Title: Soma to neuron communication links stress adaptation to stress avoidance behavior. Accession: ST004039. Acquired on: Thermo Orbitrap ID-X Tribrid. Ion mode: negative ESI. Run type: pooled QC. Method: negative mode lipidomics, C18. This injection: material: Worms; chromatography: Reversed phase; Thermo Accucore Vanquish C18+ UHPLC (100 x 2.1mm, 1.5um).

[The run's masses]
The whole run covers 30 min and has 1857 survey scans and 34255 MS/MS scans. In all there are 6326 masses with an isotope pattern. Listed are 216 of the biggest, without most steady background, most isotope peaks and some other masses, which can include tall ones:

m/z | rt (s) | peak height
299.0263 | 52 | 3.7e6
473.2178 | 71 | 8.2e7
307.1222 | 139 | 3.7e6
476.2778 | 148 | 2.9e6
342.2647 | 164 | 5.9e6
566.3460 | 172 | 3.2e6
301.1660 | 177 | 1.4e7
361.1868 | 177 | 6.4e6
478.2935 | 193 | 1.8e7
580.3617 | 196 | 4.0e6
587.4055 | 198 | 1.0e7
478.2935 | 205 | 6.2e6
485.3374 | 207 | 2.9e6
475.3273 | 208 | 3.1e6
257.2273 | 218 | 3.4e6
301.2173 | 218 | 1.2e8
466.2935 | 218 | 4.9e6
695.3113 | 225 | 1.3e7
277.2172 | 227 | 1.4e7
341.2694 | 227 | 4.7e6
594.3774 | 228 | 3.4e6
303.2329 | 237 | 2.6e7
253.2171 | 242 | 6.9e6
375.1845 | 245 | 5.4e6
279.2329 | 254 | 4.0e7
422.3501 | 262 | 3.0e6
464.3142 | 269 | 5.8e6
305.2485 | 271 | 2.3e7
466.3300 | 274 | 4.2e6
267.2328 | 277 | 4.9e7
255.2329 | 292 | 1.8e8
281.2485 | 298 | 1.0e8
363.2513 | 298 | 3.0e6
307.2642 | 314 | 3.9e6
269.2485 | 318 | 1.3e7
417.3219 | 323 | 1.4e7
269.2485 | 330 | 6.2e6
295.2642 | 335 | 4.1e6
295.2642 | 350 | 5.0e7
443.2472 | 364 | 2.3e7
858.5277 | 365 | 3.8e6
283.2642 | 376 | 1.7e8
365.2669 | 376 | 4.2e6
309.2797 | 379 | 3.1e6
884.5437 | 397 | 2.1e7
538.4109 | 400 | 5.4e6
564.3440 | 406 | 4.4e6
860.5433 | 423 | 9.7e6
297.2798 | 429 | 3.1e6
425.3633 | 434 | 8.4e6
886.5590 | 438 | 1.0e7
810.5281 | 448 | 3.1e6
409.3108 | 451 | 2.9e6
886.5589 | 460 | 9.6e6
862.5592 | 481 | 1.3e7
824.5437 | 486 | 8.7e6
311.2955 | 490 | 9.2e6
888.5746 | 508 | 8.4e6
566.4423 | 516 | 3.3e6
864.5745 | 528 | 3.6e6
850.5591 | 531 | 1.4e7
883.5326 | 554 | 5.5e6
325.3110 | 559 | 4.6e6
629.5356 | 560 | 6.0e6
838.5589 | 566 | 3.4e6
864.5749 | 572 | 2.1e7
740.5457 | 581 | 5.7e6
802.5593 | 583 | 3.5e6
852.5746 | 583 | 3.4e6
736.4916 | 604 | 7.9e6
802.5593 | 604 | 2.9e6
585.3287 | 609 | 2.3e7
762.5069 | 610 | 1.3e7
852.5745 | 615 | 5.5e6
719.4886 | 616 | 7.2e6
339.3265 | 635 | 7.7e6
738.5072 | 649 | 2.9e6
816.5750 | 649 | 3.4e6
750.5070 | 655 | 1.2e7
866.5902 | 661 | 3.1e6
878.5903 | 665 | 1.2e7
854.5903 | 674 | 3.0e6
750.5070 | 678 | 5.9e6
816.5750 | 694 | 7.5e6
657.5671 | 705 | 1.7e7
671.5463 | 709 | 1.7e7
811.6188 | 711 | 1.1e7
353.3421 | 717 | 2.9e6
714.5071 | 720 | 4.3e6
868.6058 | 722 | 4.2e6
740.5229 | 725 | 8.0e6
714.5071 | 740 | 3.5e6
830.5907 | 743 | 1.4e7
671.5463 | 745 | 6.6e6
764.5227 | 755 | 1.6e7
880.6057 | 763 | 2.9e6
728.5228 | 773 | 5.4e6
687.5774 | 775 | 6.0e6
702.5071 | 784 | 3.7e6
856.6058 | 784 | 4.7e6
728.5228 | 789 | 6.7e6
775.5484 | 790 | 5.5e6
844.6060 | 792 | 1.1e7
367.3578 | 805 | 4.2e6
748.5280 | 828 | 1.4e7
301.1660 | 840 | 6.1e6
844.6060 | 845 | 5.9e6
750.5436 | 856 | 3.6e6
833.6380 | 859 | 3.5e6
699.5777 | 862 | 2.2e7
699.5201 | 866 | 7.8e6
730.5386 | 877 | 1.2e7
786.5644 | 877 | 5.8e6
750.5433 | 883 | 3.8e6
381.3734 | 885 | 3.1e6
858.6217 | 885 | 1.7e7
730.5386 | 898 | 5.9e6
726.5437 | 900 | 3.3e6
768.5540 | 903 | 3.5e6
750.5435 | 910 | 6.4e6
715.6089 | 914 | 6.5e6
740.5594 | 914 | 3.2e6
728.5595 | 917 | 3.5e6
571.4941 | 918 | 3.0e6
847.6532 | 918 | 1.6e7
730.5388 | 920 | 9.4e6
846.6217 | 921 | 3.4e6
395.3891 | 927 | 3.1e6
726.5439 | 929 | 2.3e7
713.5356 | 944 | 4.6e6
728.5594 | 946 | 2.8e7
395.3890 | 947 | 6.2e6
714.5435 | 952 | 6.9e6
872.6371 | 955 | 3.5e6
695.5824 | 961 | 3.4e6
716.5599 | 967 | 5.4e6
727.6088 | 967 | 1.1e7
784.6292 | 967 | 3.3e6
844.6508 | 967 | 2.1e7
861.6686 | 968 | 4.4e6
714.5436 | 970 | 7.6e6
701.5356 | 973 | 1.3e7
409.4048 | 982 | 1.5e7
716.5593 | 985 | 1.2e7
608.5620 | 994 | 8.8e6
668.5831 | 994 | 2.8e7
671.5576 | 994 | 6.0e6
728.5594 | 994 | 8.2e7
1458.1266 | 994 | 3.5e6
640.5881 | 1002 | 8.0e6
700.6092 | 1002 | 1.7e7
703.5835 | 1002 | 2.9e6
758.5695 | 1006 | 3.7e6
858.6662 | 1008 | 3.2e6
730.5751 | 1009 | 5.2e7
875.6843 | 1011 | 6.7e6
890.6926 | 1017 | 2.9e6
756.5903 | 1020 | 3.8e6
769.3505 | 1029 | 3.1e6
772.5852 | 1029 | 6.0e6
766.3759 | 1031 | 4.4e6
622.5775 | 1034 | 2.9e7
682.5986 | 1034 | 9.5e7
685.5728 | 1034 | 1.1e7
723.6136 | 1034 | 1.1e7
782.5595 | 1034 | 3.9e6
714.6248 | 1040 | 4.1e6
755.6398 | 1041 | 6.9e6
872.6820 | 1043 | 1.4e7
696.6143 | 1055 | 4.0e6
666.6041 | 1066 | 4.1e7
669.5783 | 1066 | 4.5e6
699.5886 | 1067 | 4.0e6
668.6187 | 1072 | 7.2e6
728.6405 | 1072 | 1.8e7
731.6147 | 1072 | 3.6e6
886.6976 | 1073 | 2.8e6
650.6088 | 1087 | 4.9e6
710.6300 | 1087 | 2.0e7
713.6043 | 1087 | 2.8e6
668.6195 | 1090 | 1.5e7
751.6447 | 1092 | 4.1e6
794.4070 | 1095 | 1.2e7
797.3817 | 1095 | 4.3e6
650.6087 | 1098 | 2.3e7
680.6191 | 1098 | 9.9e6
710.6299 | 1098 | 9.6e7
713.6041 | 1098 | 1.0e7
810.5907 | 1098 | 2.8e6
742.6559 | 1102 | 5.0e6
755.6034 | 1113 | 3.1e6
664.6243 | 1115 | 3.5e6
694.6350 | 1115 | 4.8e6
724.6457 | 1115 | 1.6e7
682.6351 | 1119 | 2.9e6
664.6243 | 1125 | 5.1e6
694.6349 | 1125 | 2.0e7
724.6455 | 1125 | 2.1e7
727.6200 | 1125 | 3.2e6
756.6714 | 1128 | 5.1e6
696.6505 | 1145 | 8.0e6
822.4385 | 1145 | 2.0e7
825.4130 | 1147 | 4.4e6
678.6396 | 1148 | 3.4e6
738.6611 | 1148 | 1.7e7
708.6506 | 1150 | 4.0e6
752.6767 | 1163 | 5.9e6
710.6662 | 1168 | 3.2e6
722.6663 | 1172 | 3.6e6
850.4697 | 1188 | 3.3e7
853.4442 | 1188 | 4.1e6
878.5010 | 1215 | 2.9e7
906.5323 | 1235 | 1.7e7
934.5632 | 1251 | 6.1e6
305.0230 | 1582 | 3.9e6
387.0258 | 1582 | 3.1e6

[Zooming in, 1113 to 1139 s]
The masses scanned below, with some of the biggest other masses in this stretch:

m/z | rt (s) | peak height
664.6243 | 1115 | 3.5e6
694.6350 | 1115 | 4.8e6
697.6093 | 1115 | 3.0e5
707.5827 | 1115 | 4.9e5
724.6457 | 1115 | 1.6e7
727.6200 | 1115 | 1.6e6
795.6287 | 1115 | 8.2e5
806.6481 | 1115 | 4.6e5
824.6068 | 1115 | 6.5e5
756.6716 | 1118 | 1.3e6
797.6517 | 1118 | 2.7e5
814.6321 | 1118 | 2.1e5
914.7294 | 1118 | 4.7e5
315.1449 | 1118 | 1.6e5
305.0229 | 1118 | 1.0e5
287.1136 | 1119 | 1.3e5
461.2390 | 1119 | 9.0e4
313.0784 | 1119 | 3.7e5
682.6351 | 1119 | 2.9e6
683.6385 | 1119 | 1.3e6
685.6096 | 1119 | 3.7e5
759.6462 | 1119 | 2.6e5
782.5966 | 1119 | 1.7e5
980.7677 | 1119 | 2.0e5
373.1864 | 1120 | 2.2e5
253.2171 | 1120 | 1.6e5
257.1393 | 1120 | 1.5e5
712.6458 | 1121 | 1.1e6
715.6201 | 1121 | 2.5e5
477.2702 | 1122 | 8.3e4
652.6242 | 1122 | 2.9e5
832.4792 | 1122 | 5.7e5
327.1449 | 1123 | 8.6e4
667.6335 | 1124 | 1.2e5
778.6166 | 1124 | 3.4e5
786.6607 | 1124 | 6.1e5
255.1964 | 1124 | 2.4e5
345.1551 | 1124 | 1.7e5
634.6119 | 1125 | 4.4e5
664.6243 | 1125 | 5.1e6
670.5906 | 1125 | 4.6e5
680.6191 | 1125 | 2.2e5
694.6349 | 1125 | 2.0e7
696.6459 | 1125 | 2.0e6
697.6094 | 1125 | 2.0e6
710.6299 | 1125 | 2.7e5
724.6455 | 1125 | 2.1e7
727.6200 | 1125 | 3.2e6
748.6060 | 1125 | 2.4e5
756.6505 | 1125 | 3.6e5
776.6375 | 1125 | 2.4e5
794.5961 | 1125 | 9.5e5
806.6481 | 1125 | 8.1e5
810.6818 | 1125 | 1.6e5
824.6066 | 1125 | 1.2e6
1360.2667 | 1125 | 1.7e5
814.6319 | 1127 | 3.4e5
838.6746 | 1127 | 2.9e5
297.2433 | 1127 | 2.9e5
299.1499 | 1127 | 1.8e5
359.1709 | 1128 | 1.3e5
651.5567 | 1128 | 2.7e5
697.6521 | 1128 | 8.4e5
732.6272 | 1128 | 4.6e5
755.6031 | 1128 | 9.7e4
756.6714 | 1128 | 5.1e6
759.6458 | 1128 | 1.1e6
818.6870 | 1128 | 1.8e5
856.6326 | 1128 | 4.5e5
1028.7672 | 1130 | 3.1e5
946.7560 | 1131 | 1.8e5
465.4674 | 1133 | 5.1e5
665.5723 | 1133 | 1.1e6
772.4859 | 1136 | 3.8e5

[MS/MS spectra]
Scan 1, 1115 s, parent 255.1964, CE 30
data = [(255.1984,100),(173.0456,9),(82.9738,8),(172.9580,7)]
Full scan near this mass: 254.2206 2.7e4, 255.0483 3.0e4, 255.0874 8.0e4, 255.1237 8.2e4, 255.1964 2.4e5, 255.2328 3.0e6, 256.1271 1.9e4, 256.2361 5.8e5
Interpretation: Ion formula probably C15H27O3-. This scan alone may not settle the call. The spectrum may be mixed.

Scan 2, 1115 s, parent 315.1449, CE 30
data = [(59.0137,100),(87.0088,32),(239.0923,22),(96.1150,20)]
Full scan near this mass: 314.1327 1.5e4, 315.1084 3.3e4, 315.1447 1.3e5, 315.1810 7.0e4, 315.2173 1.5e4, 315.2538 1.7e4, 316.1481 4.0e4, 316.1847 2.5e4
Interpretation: Ion formula probably C15H23O7-. This scan alone may not settle the call. The spectrum may be mixed.
Assigned peaks:
- 239.0923: C12H15O5- (loss of C3H8O2)
- 87.0088: C3H3O3-
- 59.0137: C2H3O2-

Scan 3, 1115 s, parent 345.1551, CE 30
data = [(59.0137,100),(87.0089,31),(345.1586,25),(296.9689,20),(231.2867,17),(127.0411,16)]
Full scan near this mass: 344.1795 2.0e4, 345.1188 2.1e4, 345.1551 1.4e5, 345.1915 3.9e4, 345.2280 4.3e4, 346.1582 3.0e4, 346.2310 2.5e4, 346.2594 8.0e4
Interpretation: Ion formula probably C16H25O8-.
Assigned peaks:
- 345.1586: C16H25O8- precursor
- 87.0089: C3H3O3-
- 59.0137: C2H3O2-

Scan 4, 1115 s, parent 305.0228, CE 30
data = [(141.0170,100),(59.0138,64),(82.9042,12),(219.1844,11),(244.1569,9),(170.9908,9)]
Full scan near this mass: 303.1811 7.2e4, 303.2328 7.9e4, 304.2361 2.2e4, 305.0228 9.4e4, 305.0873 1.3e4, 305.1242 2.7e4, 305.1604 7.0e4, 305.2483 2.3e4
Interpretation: Reads as salt cluster ion (C8H12O8Na3-). This scan alone may not settle the call. The spectrum may be mixed.

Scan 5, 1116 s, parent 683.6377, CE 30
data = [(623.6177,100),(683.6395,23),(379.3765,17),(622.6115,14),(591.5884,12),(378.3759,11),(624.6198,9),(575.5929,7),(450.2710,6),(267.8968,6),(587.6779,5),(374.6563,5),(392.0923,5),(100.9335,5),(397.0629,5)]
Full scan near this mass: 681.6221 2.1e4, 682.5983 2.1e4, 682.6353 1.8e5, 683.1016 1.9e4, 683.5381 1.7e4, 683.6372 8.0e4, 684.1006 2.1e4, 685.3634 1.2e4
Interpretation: Ion formula C42H84NO5-; adduct and structure open. The selected precursor is its M+1 isotope peak.

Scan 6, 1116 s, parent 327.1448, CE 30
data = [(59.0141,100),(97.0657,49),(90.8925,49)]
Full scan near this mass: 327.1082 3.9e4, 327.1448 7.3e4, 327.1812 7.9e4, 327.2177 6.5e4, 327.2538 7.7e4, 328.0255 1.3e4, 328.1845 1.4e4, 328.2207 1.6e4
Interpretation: Ion formula probably C16H23O7-. The spectrum may be mixed.
Assigned peaks:
- 97.0657: C6H9O-
- 59.0141: C2H3O2-

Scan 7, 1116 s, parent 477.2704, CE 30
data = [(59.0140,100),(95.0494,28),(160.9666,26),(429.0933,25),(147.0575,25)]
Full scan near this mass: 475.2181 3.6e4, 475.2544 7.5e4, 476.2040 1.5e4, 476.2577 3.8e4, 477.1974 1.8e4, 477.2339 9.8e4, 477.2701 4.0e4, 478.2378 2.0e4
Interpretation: Ion formula probably C23H41O10-. This ion alone may not settle the call. The spectrum may be mixed.
Assigned peaks:
- 95.0494: C6H7O-
- 59.0140: C2H3O2-

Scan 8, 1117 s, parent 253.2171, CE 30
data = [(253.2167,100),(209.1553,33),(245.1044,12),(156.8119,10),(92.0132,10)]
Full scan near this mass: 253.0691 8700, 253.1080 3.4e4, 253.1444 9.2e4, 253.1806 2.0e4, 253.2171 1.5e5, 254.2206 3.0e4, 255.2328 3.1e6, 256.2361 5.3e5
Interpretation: Likely formula C16H30O2 ([M-H]-, ion C16H29O2-). The spectrum may be mixed.
Assigned peaks:
- 253.2167: C16H29O2- precursor
- 209.1553: C13H21O2- (loss of C3H8)

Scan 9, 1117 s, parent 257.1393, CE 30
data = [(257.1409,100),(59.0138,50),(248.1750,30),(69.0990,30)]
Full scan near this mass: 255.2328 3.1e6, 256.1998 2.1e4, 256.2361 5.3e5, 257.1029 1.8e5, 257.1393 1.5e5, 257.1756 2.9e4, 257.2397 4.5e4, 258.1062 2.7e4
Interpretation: Ion formula C13H21O5-; adduct and structure open. This scan alone may not settle the call. The spectrum may be mixed.

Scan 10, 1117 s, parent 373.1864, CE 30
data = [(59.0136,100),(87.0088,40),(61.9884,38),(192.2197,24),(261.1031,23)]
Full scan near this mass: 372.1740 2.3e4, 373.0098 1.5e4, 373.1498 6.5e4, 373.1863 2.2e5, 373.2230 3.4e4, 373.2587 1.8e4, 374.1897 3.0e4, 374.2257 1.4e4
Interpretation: Ion formula probably C18H29O8-.
Assigned peaks:
- 87.0088: C3H3O3-
- 59.0136: C2H3O2-

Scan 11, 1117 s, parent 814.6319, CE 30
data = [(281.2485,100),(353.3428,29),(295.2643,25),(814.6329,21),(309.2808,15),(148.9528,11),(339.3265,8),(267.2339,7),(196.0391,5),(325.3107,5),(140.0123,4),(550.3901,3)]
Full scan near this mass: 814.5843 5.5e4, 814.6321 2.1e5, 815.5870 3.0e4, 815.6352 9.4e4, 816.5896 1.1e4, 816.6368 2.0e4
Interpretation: Level 3: PE 18:1_23:0 | C46H90NO8P | [M-H]-.
Assigned peaks:
- 814.6329: C46H89NO8P- precursor
- 353.3428: C23H45O2-
- 339.3265: C22H43O2-
- 325.3107: C21H41O2-
- 309.2808: C20H37O2-
- 295.2643: C19H35O2-
- 281.2485: C18H33O2-
- 267.2339: C17H31O2-
- 148.9528: C2NO5P-•

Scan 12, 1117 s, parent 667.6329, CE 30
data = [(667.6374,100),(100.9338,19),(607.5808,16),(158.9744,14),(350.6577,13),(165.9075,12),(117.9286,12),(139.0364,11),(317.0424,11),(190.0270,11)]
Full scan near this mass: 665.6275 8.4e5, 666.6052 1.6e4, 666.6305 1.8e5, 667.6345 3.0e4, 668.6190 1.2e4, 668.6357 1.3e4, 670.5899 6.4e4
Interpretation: Likely inorganic or metal-containing ion.

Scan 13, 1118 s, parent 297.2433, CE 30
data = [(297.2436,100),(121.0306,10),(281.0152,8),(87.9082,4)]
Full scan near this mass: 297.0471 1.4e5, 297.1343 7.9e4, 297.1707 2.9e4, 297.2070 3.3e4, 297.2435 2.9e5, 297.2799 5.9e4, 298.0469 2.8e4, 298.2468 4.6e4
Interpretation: Ion formula probably C18H33O3-. The spectrum may be mixed.

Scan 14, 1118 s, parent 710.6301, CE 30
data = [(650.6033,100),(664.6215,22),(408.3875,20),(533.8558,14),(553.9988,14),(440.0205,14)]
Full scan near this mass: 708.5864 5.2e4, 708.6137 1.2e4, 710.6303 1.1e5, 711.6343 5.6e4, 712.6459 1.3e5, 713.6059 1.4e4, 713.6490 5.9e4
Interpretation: Ion formula C43H84NO6-; adduct and structure open. This scan alone may not settle the call.

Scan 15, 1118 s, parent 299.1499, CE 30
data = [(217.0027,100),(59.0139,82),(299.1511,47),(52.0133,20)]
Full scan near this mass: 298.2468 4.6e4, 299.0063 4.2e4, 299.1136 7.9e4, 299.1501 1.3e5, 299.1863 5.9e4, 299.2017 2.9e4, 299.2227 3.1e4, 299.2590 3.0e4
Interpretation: Ion formula probably C15H23O6-. This ion alone may not settle the call. The spectrum may be mixed.

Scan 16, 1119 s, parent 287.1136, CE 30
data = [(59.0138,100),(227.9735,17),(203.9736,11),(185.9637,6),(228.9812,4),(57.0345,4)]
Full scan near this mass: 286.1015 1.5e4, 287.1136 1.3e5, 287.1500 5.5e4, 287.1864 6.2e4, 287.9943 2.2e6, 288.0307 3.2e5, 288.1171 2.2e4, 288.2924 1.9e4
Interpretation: Ion formula probably C13H19O7-.
Assigned peaks:
- 59.0138: C2H3O2-

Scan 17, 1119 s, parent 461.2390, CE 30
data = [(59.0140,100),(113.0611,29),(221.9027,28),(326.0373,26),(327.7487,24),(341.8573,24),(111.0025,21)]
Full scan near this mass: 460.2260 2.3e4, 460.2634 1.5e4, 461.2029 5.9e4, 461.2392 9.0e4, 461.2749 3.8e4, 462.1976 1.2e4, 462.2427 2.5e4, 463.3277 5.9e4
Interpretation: Ion formula probably C22H37O10-. The spectrum may be mixed.
Assigned peaks:
- 113.0611: C6H9O2-
- 59.0140: C2H3O2-

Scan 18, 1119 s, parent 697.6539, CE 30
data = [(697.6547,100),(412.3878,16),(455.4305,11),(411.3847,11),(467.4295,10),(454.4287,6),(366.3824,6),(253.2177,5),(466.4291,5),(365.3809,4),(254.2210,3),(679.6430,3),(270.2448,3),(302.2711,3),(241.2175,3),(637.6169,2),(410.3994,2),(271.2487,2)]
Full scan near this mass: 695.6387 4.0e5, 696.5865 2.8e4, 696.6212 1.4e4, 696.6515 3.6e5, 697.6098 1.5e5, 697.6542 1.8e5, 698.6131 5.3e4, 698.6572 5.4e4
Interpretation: Ion formula C43H86NO5-; adduct and structure open. The selected precursor is its M+1 isotope peak.

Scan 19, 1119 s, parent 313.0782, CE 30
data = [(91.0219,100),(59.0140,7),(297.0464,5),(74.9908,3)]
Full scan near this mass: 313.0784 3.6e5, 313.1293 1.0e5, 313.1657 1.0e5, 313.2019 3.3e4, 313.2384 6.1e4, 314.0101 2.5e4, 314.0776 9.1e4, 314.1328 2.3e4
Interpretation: Formula only (level 4): C11H22O6S2, [M-H]-.
Assigned peaks:
- 297.0464: C10H17O6S2- (loss of CH4)
- 91.0219: C3H7OS-
- 59.0140: C2H3O2-

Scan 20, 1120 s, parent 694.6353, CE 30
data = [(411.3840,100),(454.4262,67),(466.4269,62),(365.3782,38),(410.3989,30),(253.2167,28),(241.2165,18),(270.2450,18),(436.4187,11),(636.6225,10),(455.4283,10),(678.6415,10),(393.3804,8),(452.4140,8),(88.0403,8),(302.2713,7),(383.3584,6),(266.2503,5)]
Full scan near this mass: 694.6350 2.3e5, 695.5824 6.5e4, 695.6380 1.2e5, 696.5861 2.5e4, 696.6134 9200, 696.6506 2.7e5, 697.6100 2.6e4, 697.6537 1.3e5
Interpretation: Likely formula C43H85NO5 ([M-H]-, ion C43H84NO5-).
Assigned peaks:
- 466.4269: C29H56NO3-
- 454.4262: C28H56NO3-
- 411.3840: C26H51O3-
- 365.3782: C25H49O-
- 253.2167: C16H29O2-
- 241.2165: C15H29O2-
- 88.0403: C3H6NO2-

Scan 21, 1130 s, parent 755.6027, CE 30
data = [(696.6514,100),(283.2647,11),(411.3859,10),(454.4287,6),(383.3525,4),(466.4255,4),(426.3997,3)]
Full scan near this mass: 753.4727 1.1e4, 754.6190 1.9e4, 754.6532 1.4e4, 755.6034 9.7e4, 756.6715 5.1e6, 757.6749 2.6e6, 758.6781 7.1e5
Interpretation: Ion formula probably C44H83O9-. This scan alone may not settle the call. Some main peaks are unassigned, so the spectrum may be mixed.

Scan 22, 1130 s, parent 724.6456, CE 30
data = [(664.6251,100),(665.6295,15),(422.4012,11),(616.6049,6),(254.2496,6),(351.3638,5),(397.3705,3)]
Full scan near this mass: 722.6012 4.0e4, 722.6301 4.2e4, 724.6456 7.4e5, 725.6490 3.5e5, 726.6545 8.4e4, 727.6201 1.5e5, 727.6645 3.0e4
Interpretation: Ion formula C44H86NO6-; adduct and structure open. Likely class: Sphingolipids.
Assigned peaks:
- 664.6251: C42H82NO4- (loss of C2H4O2)
- 616.6049: C41H78NO2- (loss of C3H8O4)
- 422.4012: C27H52NO2-
- 351.3638: C24H47O-
- 254.2496: C16H32NO-

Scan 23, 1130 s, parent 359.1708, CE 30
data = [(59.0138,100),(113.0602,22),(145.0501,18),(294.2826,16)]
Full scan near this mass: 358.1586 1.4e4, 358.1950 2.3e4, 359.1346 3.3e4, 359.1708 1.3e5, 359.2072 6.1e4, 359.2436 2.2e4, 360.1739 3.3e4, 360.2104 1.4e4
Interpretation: Ion formula C17H27O8-; adduct and structure open.
Assigned peaks:
- 145.0501: C6H9O4-
- 113.0602: C6H9O2-
- 59.0138: C2H3O2-

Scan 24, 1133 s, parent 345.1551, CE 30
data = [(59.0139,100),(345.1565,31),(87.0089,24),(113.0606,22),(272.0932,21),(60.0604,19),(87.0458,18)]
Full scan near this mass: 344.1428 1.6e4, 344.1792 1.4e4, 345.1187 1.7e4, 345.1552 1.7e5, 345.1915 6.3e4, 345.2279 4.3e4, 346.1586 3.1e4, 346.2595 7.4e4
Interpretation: Ion formula C16H25O8-; adduct and structure open.
Assigned peaks:
- 345.1565: C16H25O8- precursor
- 113.0606: C6H9O2-
- 87.0458: C4H7O2-
- 87.0089: C3H3O3-
- 59.0139: C2H3O2-

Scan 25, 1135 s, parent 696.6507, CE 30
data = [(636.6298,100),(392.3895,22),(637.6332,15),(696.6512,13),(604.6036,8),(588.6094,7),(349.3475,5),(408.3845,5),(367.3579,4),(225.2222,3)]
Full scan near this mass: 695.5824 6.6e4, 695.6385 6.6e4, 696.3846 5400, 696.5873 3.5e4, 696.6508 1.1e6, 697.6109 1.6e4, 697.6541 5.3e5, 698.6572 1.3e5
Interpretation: Ion formula C43H86NO5-; adduct and structure open. Likely class: Sphingolipids.
Assigned peaks:
- 696.6512: C43H86NO5- precursor
- 636.6298: C41H82NO3- (loss of C2H4O2)
- 604.6036: C40H78NO2- (loss of C3H8O3)
- 588.6094: C40H78NO- (loss of C3H8O4)
- 408.3845: C26H50NO2-
- 392.3895: C26H50NO-
- 367.3579: C24H47O2-
- 349.3475: C24H45O-

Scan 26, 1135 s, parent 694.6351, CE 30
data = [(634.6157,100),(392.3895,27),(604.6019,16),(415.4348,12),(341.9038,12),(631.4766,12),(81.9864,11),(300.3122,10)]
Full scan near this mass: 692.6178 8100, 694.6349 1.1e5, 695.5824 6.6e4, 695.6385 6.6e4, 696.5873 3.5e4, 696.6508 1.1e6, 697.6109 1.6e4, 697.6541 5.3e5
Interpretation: [M+CH3COO]- of Cer 41:1;O2, C41H81NO3.
Assigned peaks:
- 634.6157: C41H80NO3- (loss of C2H4O2)
- 604.6019: C40H78NO2- (loss of C3H6O3)
- 392.3895: C26H50NO-

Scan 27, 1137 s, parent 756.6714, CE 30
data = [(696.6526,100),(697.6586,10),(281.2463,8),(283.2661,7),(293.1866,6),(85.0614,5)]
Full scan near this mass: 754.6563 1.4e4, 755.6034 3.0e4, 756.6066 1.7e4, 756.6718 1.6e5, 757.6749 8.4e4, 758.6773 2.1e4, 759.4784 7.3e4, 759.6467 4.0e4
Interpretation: Likely formula C43H87NO5 ([M+CH3COO]-, ion C45H90NO7-). Likely class: Sphingolipids.
Assigned peaks:
- 696.6526: C43H86NO5- (loss of C2H4O2)

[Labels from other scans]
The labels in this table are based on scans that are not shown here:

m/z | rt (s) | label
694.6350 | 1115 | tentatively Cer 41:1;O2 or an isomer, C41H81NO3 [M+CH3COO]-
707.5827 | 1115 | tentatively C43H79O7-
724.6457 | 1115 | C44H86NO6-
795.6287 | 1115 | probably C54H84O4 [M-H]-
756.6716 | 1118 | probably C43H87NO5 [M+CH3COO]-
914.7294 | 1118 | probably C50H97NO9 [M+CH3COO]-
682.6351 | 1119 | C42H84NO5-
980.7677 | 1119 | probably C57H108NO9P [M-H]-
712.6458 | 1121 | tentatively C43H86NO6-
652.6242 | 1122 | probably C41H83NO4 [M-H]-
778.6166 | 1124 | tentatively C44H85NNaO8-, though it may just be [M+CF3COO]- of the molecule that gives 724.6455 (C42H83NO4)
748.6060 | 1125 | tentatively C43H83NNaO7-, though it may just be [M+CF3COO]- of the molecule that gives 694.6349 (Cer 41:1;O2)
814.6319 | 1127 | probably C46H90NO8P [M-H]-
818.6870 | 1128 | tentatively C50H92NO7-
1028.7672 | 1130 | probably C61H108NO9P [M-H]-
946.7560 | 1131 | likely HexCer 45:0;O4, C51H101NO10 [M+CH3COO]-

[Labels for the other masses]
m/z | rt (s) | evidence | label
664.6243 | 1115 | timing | probably [M-H]- of the molecule that gives 724.6457 (C42H83NO4)
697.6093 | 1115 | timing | probably [M+NO3]- of the molecule that gives 694.6350 (tentatively Cer 41:1;O2 or an isomer)
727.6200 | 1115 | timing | probably [M+NO3]- of the molecule that gives 724.6457 (C42H83NO4)
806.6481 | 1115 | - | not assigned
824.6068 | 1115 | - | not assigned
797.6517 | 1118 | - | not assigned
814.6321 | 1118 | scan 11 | PE 18:1_23:0, C46H90NO8P [M-H]-
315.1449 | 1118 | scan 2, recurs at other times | tentatively C15H23O7- (the spectrum may be mixed) (perhaps background, or a peak's tail)
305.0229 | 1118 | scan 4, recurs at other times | probably a salt cluster ion (perhaps background, or a peak's tail)
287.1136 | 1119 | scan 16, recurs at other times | tentatively C13H19O7- (perhaps background, or a peak's tail)
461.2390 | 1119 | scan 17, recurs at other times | tentatively C22H37O10- (the spectrum may be mixed) (perhaps background, or a peak's tail)
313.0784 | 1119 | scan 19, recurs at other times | probably C11H22O6S2 [M-H]- (perhaps background, or a peak's tail)
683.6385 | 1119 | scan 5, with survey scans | probably an isotope peak of 682.6351
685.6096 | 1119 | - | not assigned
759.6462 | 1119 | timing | probably [M+NO3]- of the molecule that gives 756.6716 (C43H87NO5)
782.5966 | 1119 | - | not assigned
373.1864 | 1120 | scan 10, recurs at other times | tentatively C18H29O8- (perhaps background, or a peak's tail)
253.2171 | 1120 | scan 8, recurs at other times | probably C16H30O2 [M-H]- (the spectrum may be mixed) (perhaps background, or a peak's tail)
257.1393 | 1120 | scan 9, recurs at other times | probably C13H21O5- (the spectrum may be mixed) (perhaps background, or a peak's tail)
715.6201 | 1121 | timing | probably [M+NO3]- of the molecule that gives 652.6242 (C41H83NO4)
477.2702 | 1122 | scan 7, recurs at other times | tentatively C23H41O10- (the spectrum may be mixed) (perhaps background, or a peak's tail)
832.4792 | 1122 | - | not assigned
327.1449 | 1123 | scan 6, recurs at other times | tentatively C16H23O7- (the spectrum may be mixed) (perhaps background, or a peak's tail)
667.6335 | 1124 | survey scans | probably an isotope peak of 664.6243
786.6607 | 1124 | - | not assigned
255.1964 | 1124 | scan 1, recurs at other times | tentatively C15H27O3- (the spectrum may be mixed) (perhaps background, or a peak's tail)
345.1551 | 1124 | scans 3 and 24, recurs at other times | tentatively C16H25O8- (perhaps background, or a peak's tail)
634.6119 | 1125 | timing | probably [M-H]- of the molecule that gives 694.6349 (Cer 41:1;O2)
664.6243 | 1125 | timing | probably [M-H]- of the molecule that gives 724.6455 (C42H83NO4)
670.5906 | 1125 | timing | probably [M+Cl]- of the molecule that gives 694.6349 (Cer 41:1;O2)
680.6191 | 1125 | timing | probably [M+HCOO]- of the molecule that gives 694.6349 (Cer 41:1;O2)
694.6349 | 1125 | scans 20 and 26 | Cer 41:1;O2, C41H81NO3 [M+CH3COO]-
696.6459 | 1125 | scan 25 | C43H86NO5-
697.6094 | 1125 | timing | probably [M+NO3]- of the molecule that gives 694.6349 (Cer 41:1;O2)
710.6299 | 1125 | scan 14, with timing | probably [M+HCOO]- of the molecule that gives 724.6455 (C42H83NO4)
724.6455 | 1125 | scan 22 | C44H86NO6-, which with 664.6243, 710.6299 and 727.6200 fits [M+CH3COO]- of C42H83NO4
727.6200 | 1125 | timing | probably [M+NO3]- of the molecule that gives 724.6455 (C42H83NO4)
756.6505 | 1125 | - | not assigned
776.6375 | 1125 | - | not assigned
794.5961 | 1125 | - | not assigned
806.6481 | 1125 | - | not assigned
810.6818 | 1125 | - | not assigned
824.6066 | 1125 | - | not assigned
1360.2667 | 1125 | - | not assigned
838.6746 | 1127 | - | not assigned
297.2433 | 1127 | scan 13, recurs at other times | tentatively C18H33O3- (the spectrum may be mixed) (perhaps background, or a peak's tail)
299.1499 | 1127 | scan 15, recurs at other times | tentatively C15H23O6- (the spectrum may be mixed) (perhaps background, or a peak's tail)
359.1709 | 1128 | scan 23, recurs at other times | C17H27O8- (perhaps background, or a peak's tail)
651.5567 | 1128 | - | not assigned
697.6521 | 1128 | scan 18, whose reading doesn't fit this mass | not assigned
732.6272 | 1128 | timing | probably [M+Cl]- of the molecule that gives 756.6714 (C43H87NO5)
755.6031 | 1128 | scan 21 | tentatively C44H83O9- (the spectrum may be mixed)
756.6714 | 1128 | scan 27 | probably C43H87NO5 [M+CH3COO]-
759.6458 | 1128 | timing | probably [M+NO3]- of the molecule that gives 756.6714 (C43H87NO5)
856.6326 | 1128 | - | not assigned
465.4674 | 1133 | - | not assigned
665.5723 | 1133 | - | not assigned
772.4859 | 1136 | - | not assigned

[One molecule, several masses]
- At 1115 s, 2 masses probably come from one molecule, tentatively Cer 41:1;O2 or an isomer (C41H81NO3): 694.6350 [M+CH3COO]- and 697.6093 [M+NO3]-.
- At 1115 s, 3 masses probably come from one molecule, C42H83NO4: 724.6457 [M+CH3COO]-, 664.6243 [M-H]- and 727.6200 [M+NO3]-.
- At 1118 s, 2 masses probably come from one molecule, C43H87NO5: 756.6716 [M+CH3COO]- and 759.6462 [M+NO3]-.
- At 1122 s, 2 masses probably come from one molecule, C41H83NO4: 652.6242 [M-H]- and 715.6201 [M+NO3]-.
- At 1125 s, 5 masses probably come from one molecule, Cer 41:1;O2 (C41H81NO3): 694.6349 [M+CH3COO]-, 634.6119 [M-H]-, 680.6191 [M+HCOO]-, 670.5906 [M+Cl]- and 697.6094 [M+NO3]-.
- At 1125 s, 4 masses probably come from one molecule, C42H83NO4: 724.6455 [M+CH3COO]-, 664.6243 [M-H]-, 710.6299 [M+HCOO]- and 727.6200 [M+NO3]-.
- At 1128 s, 3 masses probably come from one molecule, C43H87NO5: 756.6714 [M+CH3COO]-, 732.6272 [M+Cl]- and 759.6458 [M+NO3]-.